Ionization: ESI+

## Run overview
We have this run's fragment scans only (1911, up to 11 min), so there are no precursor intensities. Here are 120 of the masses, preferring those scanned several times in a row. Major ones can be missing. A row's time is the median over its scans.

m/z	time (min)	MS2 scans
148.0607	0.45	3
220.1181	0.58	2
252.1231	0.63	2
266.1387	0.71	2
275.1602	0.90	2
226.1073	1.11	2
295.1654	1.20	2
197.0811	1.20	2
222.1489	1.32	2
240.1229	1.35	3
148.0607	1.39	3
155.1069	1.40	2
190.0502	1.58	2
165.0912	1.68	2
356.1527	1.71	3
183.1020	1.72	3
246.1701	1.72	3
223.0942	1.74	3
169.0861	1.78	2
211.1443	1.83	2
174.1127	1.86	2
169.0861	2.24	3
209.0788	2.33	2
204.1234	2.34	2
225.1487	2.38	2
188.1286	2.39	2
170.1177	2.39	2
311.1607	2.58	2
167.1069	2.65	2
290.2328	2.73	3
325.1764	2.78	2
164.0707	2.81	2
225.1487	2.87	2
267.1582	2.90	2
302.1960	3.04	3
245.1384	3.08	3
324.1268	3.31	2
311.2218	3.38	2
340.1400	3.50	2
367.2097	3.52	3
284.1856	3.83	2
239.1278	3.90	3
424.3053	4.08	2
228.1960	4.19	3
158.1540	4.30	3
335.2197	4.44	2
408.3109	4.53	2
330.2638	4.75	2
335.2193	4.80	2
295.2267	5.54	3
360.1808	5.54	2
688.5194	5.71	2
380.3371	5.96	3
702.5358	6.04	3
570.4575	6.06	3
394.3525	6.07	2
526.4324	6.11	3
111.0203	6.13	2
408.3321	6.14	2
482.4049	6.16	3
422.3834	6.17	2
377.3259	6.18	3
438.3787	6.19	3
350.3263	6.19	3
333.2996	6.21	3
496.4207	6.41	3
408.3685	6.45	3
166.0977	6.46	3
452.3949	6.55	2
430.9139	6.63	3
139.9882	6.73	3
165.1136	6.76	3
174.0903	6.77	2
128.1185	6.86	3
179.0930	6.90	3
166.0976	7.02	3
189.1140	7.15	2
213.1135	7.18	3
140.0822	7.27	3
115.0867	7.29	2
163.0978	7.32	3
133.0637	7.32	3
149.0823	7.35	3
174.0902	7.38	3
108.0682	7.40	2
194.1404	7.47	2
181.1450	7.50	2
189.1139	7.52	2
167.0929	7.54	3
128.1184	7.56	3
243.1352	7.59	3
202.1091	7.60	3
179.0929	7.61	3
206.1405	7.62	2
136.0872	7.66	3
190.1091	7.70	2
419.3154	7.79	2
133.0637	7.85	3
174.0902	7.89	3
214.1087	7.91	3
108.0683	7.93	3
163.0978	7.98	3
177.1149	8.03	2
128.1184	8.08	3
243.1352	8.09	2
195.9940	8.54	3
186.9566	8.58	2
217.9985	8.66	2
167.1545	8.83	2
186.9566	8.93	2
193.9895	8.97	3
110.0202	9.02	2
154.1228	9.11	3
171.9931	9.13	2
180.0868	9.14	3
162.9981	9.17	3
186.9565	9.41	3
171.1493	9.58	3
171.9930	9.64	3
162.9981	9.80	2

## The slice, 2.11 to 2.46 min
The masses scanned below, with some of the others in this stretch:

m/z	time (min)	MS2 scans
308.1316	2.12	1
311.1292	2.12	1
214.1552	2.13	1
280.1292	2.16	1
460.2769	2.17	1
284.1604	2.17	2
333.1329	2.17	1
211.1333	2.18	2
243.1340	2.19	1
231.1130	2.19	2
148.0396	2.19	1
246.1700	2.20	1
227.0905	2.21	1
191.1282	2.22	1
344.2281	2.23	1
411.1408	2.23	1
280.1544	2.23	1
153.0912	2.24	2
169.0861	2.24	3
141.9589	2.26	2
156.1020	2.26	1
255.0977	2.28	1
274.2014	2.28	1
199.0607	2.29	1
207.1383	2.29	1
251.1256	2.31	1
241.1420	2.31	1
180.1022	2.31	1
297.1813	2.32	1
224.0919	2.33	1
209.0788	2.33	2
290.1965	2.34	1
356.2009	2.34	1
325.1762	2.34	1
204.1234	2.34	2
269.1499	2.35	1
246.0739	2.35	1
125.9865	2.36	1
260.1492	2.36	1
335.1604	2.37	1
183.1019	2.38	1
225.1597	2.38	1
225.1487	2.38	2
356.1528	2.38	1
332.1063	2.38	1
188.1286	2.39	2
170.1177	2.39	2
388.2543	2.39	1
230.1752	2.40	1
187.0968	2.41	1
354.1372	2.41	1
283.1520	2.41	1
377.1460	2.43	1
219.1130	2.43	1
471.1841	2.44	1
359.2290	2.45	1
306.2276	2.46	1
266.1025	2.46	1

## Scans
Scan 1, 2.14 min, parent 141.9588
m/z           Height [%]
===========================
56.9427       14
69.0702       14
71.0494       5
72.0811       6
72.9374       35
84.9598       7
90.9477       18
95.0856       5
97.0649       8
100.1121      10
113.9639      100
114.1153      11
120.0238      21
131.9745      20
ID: Likely inorganic or metal-containing ion. (p = 0.80)

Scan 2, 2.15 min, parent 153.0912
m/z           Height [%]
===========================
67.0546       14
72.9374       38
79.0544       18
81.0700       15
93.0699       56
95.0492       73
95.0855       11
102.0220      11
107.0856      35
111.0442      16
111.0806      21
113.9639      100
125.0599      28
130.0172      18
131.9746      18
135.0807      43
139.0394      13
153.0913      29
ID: Ion formula C9H13O2+; adduct and structure open. (p = 0.99).
Peaks: m/z 67.0546 C5H7+ loss of C4H6O2; m/z 79.0544 C6H7+ loss of C3H6O2; m/z 81.0700 C6H9+ loss of C3H4O2; m/z 93.0699 C7H9+ loss of C2H4O2; m/z 95.0492 C6H7O+ loss of C3H6O; m/z 95.0855 C7H11+ loss of C2H2O2; m/z 107.0856 C8H11+ loss of CH2O2; m/z 111.0442 C6H7O2+ loss of C3H6; m/z 111.0806 C7H11O+ loss of C2H2O; m/z 125.0599 C7H9O2+ loss of C2H4; m/z 135.0807 C9H11O+ loss of H2O; m/z 153.0913 C9H13O2+ (precursor)

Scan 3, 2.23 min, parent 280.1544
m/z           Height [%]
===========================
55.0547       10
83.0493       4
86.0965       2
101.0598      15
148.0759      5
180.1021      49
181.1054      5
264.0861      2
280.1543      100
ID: Ion formula probably C15H22NO4+. (p = 0.74).
Peaks: m/z 55.0547 C4H7+; m/z 83.0493 C5H7O+; m/z 86.0965 C5H12N+; m/z 101.0598 C5H9O2+; m/z 148.0759 C9H10NO+; m/z 180.1021 C10H14NO2+; m/z 280.1543 C15H22NO4+ (precursor)

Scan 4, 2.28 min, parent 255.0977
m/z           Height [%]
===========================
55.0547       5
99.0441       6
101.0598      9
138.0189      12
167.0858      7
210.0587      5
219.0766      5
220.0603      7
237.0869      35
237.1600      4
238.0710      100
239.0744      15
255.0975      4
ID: Ion formula C11H15N2O5+; adduct and structure open. (p = 1.00).
Peaks: m/z 55.0547 C4H7+; m/z 99.0441 C5H7O2+; m/z 101.0598 C5H9O2+; m/z 138.0189 C6H4NO3+; m/z 219.0766 C11H11N2O3+ loss of 2 H2O; m/z 220.0603 C11H10NO4+ loss of H2O + NH3; m/z 237.0869 C11H13N2O4+ loss of H2O; m/z 238.0710 C11H12NO5+ loss of NH3; m/z 255.0975 C11H15N2O5+ (precursor)

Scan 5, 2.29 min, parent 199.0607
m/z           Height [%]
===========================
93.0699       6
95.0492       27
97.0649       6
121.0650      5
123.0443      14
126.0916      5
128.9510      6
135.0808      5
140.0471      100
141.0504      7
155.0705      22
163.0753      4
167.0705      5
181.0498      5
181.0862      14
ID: Ion C9H11O5+, likely [M+H]+ of C9H10O5; structure open. (p = 0.95).
Peaks: m/z 93.0699 C7H9+; m/z 95.0492 C6H7O+; m/z 97.0649 C6H9O+; m/z 121.0650 C8H9O+ loss of CH2O4; m/z 123.0443 C7H7O2+ loss of C2H4O3; m/z 140.0471 C7H8O3+•; m/z 155.0705 C8H11O3+ loss of CO2; m/z 181.0498 C9H9O4+ loss of H2O

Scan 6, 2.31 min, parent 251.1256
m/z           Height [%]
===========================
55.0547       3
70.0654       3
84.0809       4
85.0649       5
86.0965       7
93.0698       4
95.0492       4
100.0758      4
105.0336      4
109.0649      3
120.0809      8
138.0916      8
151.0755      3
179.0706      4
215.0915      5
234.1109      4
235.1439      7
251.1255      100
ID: Low-mass fragments fit 120.0809 C8H10N+, 109.0649 C7H9O+, 100.0758 C5H10NO+, 95.0492 C6H7O+, 93.0698 C7H9+, 86.0965 C5H12N+, 85.0649 C5H9O+, 84.0809 C5H10N+, 70.0654 C4H8N+, 55.0547 C4H7+. Often a marker: 120.0809 (phenylalanine immonium), 86.0965 (leucine or isoleucine immonium), 84.0809 (lysine or pipecolate immonium); isomers are possible.

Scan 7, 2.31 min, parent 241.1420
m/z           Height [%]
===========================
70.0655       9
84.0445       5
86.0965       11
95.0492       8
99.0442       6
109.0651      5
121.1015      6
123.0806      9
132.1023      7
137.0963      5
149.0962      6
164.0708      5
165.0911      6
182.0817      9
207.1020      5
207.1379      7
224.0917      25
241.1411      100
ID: Low-mass fragments fit 149.0962 C10H13O+, 137.0963 C9H13O+, 132.1023 C6H14NO2+, 123.0806 C8H11O+, 121.1015 C9H13+, 109.0651 C7H9O+, 99.0442 C5H7O2+, 95.0492 C6H7O+, 86.0965 C5H12N+, 70.0655 C4H8N+. Often a marker: 86.0965 (leucine or isoleucine immonium), 70.0655 (proline immonium); isomers are possible.

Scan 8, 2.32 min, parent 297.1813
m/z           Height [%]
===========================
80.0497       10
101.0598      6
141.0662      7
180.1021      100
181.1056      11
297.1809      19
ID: Ion C15H25N2O4+, likely [M+H]+ of C15H24N2O4; structure open. This scan alone may not settle the call. (p = 0.71).
Peaks: m/z 80.0497 C5H6N+; m/z 101.0598 C5H9O2+; m/z 141.0662 C6H9N2O2+; m/z 180.1021 C10H14NO2+; m/z 297.1809 C15H25N2O4+ (precursor)

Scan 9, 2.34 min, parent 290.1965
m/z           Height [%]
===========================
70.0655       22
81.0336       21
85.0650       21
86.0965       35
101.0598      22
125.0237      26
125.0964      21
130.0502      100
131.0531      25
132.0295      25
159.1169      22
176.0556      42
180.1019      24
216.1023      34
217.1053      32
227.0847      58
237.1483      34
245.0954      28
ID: Ion formula probably C14H28NO5+. (p = 0.54).
Peaks: m/z 70.0655 C4H8N+; m/z 81.0336 C5H5O+; m/z 85.0650 C5H9O+; m/z 86.0965 C5H12N+; m/z 101.0598 C5H9O2+; m/z 125.0237 C6H5O3+; m/z 125.0964 C8H13O+; m/z 130.0502 C5H8NO3+; m/z 132.0295 C4H6NO4+; m/z 159.1169 C12H15+; m/z 176.0556 C6H10NO5+; m/z 237.1483 C14H21O3+ loss of 2 H2O + NH3

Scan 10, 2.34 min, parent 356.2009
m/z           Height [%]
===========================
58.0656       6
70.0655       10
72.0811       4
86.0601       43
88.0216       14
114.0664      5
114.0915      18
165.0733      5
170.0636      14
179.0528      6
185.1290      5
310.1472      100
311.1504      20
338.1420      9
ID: Low-mass fragments fit 114.0915 C6H12NO+, 114.0664 C4H8N3O+, 86.0601 C4H8NO+, 70.0655 C4H8N+, 58.0656 C3H8N+. Candidate ion formulas, none certain: C17H30N3O3S+ 0.19.

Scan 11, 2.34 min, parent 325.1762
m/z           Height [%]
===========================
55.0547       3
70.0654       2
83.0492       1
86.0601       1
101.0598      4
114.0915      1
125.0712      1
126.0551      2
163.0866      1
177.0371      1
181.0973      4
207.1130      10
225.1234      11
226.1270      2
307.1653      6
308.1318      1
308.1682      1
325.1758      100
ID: Ion formula probably C16H25N2O5+. (p = 0.80).
Peaks: m/z 55.0547 C4H7+; m/z 70.0654 C4H8N+; m/z 83.0492 C5H7O+; m/z 86.0601 C4H8NO+; m/z 101.0598 C5H9O2+; m/z 114.0915 C6H12NO+; m/z 125.0712 C6H9N2O+; m/z 126.0551 C6H8NO2+; m/z 163.0866 C9H11N2O+; m/z 181.0973 C9H13N2O2+; m/z 207.1130 C11H15N2O2+; m/z 225.1234 C11H17N2O3+; m/z 307.1653 C16H23N2O4+ loss of H2O; m/z 325.1758 C16H25N2O5+ (precursor)

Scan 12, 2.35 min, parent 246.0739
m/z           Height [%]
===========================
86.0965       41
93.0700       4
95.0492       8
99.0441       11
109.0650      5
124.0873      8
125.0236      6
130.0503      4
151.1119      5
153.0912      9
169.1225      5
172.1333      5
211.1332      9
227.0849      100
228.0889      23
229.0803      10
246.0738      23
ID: Ion formula C11H13NNaO4+; adduct and structure open. Another ion of the same compound would help confirm this. Much of the strong signal is not assigned to this ion.

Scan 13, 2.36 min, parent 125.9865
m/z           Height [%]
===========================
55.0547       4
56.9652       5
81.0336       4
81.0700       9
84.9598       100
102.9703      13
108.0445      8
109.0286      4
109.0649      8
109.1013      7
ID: Probably not a sample metabolite as such: calcium adduct ion, CaC3H4NO2+. (p = 0.65)

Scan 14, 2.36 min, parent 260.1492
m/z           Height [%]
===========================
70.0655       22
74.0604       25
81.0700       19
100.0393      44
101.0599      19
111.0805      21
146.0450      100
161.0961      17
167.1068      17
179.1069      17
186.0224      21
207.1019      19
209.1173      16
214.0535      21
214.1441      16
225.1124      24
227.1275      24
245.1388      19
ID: Ion C12H22NO5+, likely [M+H]+ of C12H21NO5; structure open. (p = 0.89).
Peaks: m/z 70.0655 C4H8N+; m/z 74.0604 C3H8NO+; m/z 81.0700 C6H9+; m/z 100.0393 C4H6NO2+; m/z 101.0599 C5H9O2+; m/z 111.0805 C7H11O+; m/z 146.0450 C5H8NO4+; m/z 161.0961 C11H13O+; m/z 167.1068 C10H15O2+ loss of C2H7NO3; m/z 179.1069 C11H15O2+; m/z 207.1019 C12H15O3+ loss of 2 H2O + NH3; m/z 214.1441 C11H20NO3+ loss of CH2O2; m/z 225.1124 C12H17O4+ loss of H2O + NH3

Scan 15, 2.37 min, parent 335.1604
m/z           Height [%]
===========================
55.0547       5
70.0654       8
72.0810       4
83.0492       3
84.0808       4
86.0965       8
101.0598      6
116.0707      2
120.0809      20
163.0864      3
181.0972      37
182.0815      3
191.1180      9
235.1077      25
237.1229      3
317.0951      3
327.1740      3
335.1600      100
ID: Ion formula probably C17H23N2O5+. (p = 0.86).
Peaks: m/z 55.0547 C4H7+; m/z 70.0654 C4H8N+; m/z 72.0810 C4H10N+; m/z 83.0492 C5H7O+; m/z 84.0808 C5H10N+; m/z 86.0965 C5H12N+; m/z 101.0598 C5H9O2+; m/z 116.0707 C5H10NO2+; m/z 120.0809 C8H10N+; m/z 163.0864 C9H11N2O+; m/z 181.0972 C9H13N2O2+; m/z 182.0815 C9H12NO3+; m/z 191.1180 C11H15N2O+; m/z 235.1077 C12H15N2O3+; m/z 237.1229 C12H17N2O3+ loss of C5H6O2; m/z 335.1600 C17H23N2O5+ (precursor)

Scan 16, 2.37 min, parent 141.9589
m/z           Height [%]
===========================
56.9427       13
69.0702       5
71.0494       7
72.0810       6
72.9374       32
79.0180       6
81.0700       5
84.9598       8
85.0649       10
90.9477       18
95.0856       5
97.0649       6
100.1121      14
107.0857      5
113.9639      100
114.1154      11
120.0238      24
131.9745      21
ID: Likely inorganic or metal-containing ion. (p = 0.80)

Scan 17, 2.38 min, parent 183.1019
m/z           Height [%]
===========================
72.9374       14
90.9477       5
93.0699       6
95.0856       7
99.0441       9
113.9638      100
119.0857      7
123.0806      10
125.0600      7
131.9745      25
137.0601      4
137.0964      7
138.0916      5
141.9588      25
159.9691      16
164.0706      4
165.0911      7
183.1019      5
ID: Likely inorganic or metal-containing ion. (p = 0.80)

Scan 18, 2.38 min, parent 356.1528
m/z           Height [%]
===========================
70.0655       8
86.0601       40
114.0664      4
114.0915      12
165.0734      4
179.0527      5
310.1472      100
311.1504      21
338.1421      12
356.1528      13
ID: Ion formula probably C17H26NO5S+. (p = 0.58).
Peaks: m/z 70.0655 C4H8N+; m/z 86.0601 C4H8NO+; m/z 114.0915 C6H12NO+; m/z 165.0734 C10H13S+; m/z 179.0527 C10H11OS+; m/z 310.1472 C16H24NO3S+ loss of CH2O2; m/z 338.1421 C17H24NO4S+ loss of H2O; m/z 356.1528 C17H26NO5S+ (precursor)

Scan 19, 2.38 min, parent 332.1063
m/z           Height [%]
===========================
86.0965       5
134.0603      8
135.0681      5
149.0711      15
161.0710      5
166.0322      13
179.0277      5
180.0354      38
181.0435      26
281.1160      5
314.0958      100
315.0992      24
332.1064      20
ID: Ion C16H18N3O3S+, likely [M+H]+ of C16H17N3O3S; structure open. (p = 0.99).
Structure candidates for C16H17N3O3S [M+H]+, most likely first: COc1ccc2nc(SCc3[nH]cc(C)c(=O)c3CO)[nH]c2c1 (in silico) 0.16; COc1ccc2nc(S(=O)Cc3[nH]cc(C)c(=O)c3C)[nH]c2c1 0.05; not listed 0.79
Peaks: m/z 86.0965 C5H12N+; m/z 134.0603 C8H8NO+; m/z 149.0711 C8H9N2O+; m/z 161.0710 C9H9N2O+; m/z 166.0322 C8H8NOS+; m/z 179.0277 C8H7N2OS+; m/z 180.0354 C8H8N2OS+•; m/z 181.0435 C8H9N2OS+; m/z 314.0958 C16H16N3O2S+ loss of H2O; m/z 332.1064 C16H18N3O3S+ (precursor)

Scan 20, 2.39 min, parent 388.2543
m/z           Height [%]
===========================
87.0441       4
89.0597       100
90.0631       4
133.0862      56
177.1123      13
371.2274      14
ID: [M+NH4]+ of C16H34O9, probably Octaethylene glycol, OCCOCCOCCOCCOCCOCCOCCOCCO. (p = 0.90).
Structure candidates for C16H34O9 [M+NH4]+, most likely first: Octaethylene glycol, OCCOCCOCCOCCOCCOCCOCCOCCO 0.90; not listed 0.10
Peaks: m/z 87.0441 C4H7O2+; m/z 89.0597 C4H9O2+ (*CCOCCO); m/z 133.0862 C6H13O3+ (*CCOCCOCCO); m/z 177.1123 C8H17O4+ (*CCOCCOCCOCCO); m/z 371.2274 C16H35O9+ loss of NH3

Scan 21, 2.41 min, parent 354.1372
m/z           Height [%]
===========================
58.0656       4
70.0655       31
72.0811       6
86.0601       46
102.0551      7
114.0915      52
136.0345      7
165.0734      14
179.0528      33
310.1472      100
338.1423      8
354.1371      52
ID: Losses from the precursor: CO2 to 310.1472. Candidate ion formulas, none certain: C17H24NO5S+ 0.78. If right, neutral C17H23NO5S, [M+H]+. If C17H24NO5S+: fragment formulas: 310.1472 C16H24NO3S+, 179.0528 C10H11OS+, 165.0734 C10H13S+, 114.0915 C6H12NO+, 102.0551 C4H8NO2+, 86.0601 C4H8NO+, 72.0811 C4H10N+, 70.0655 C4H8N+, 58.0656 C3H8N+.

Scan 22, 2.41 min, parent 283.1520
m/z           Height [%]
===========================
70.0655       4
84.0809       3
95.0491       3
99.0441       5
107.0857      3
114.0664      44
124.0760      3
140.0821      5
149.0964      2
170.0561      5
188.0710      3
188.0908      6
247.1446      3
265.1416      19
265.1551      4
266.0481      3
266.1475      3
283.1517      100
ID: Ion formula probably C13H24NaO5+. This scan alone may not settle the call.

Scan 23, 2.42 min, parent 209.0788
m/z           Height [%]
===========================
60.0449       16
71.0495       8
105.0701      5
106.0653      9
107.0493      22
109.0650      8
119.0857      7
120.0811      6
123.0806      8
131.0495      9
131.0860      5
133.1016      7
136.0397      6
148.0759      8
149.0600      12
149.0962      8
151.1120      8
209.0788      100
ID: Low-mass fragments fit 123.0806 C8H11O+, 109.0650 C7H9O+, 106.0653 C7H8N+, 71.0495 C4H7O+, 60.0449 C2H6NO+.

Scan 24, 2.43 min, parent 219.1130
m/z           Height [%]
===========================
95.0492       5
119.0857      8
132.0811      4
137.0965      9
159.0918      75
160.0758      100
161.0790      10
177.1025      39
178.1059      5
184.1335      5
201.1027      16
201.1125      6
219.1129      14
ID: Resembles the [M+H]+ spectrum of C5:0 Serotonin (CCCCC(=O)NCCc1c[nH]c2ccc(O)cc12, m/z 261.1598); the precursor differs by -C3H6. Ion C12H15N2O2+, neutral C12H14N2O2. The link is tentative.
Peaks: m/z 132.0811 C9H10N+ loss of C3H5NO2; m/z 159.0918 C10H11N2+ loss of C2H4O2; m/z 160.0758 C10H10NO+ loss of C2H5NO; m/z 177.1025 C10H13N2O+ loss of C2H2O; m/z 201.1027 C12H13N2O+ loss of H2O; m/z 219.1129 C12H15N2O2+ (precursor)

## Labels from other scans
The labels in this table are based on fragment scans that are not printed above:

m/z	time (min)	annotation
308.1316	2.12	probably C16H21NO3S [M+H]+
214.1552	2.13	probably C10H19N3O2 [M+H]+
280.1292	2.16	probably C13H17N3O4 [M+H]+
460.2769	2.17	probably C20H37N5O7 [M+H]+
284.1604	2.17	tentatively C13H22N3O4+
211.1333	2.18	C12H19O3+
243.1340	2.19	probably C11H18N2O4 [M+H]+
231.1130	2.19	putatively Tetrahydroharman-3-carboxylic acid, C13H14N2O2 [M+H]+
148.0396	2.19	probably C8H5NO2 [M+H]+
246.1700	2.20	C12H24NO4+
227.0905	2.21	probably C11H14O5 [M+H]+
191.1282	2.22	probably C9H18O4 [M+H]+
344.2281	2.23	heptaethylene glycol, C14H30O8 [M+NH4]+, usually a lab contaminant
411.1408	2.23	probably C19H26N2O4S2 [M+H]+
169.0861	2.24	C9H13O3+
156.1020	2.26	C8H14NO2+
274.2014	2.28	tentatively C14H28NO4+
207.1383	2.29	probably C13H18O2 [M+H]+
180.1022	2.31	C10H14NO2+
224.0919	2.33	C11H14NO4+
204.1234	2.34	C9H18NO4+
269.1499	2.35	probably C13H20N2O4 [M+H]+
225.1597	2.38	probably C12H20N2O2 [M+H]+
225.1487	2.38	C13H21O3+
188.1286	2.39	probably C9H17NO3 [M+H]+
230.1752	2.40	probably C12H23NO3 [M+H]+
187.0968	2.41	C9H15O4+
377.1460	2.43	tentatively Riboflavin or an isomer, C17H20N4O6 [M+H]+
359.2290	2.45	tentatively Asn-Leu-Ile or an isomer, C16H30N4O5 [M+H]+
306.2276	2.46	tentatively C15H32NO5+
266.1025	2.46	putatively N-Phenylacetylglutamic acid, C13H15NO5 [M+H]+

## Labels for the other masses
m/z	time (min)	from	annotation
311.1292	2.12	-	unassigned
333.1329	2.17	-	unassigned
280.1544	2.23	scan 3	tentatively C15H22NO4+
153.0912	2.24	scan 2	C9H13O2+
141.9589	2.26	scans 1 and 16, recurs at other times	probably an inorganic or metal-containing ion (perhaps background, or a peak's tail)
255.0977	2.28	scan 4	C11H15N2O5+
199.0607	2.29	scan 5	probably C9H10O5 [M+H]+
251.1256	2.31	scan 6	unassigned
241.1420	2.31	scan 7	unassigned
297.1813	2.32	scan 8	probably C15H24N2O4 [M+H]+
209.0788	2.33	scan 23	unassigned
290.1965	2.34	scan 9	tentatively C14H28NO5+
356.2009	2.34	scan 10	unassigned
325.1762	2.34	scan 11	tentatively C16H25N2O5+
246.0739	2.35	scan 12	probably C11H13NNaO4+ (the spectrum may be mixed)
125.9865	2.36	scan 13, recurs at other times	probably a calcium adduct ion (perhaps background, or a peak's tail)
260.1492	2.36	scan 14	probably C12H21NO5 [M+H]+
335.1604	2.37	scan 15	tentatively C17H23N2O5+
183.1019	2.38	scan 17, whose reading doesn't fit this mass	unassigned
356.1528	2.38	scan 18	tentatively C17H26NO5S+
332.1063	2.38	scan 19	probably C16H17N3O3S [M+H]+
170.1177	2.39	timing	probably [M+H-H2O]+ of the molecule that gives 188.1286 (C9H17NO3)
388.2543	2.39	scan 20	likely Octaethylene glycol, C16H34O9 [M+NH4]+, usually a lab contaminant
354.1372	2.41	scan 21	unassigned
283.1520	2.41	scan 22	tentatively C13H24NaO5+
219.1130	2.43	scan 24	probably C12H14N2O2 [M+H]+
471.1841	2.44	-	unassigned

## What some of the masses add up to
- At 2.39 min, 2 masses probably come from one molecule, C9H17NO3: 188.1286 [M+H]+ and 170.1177 [M+H-H2O]+.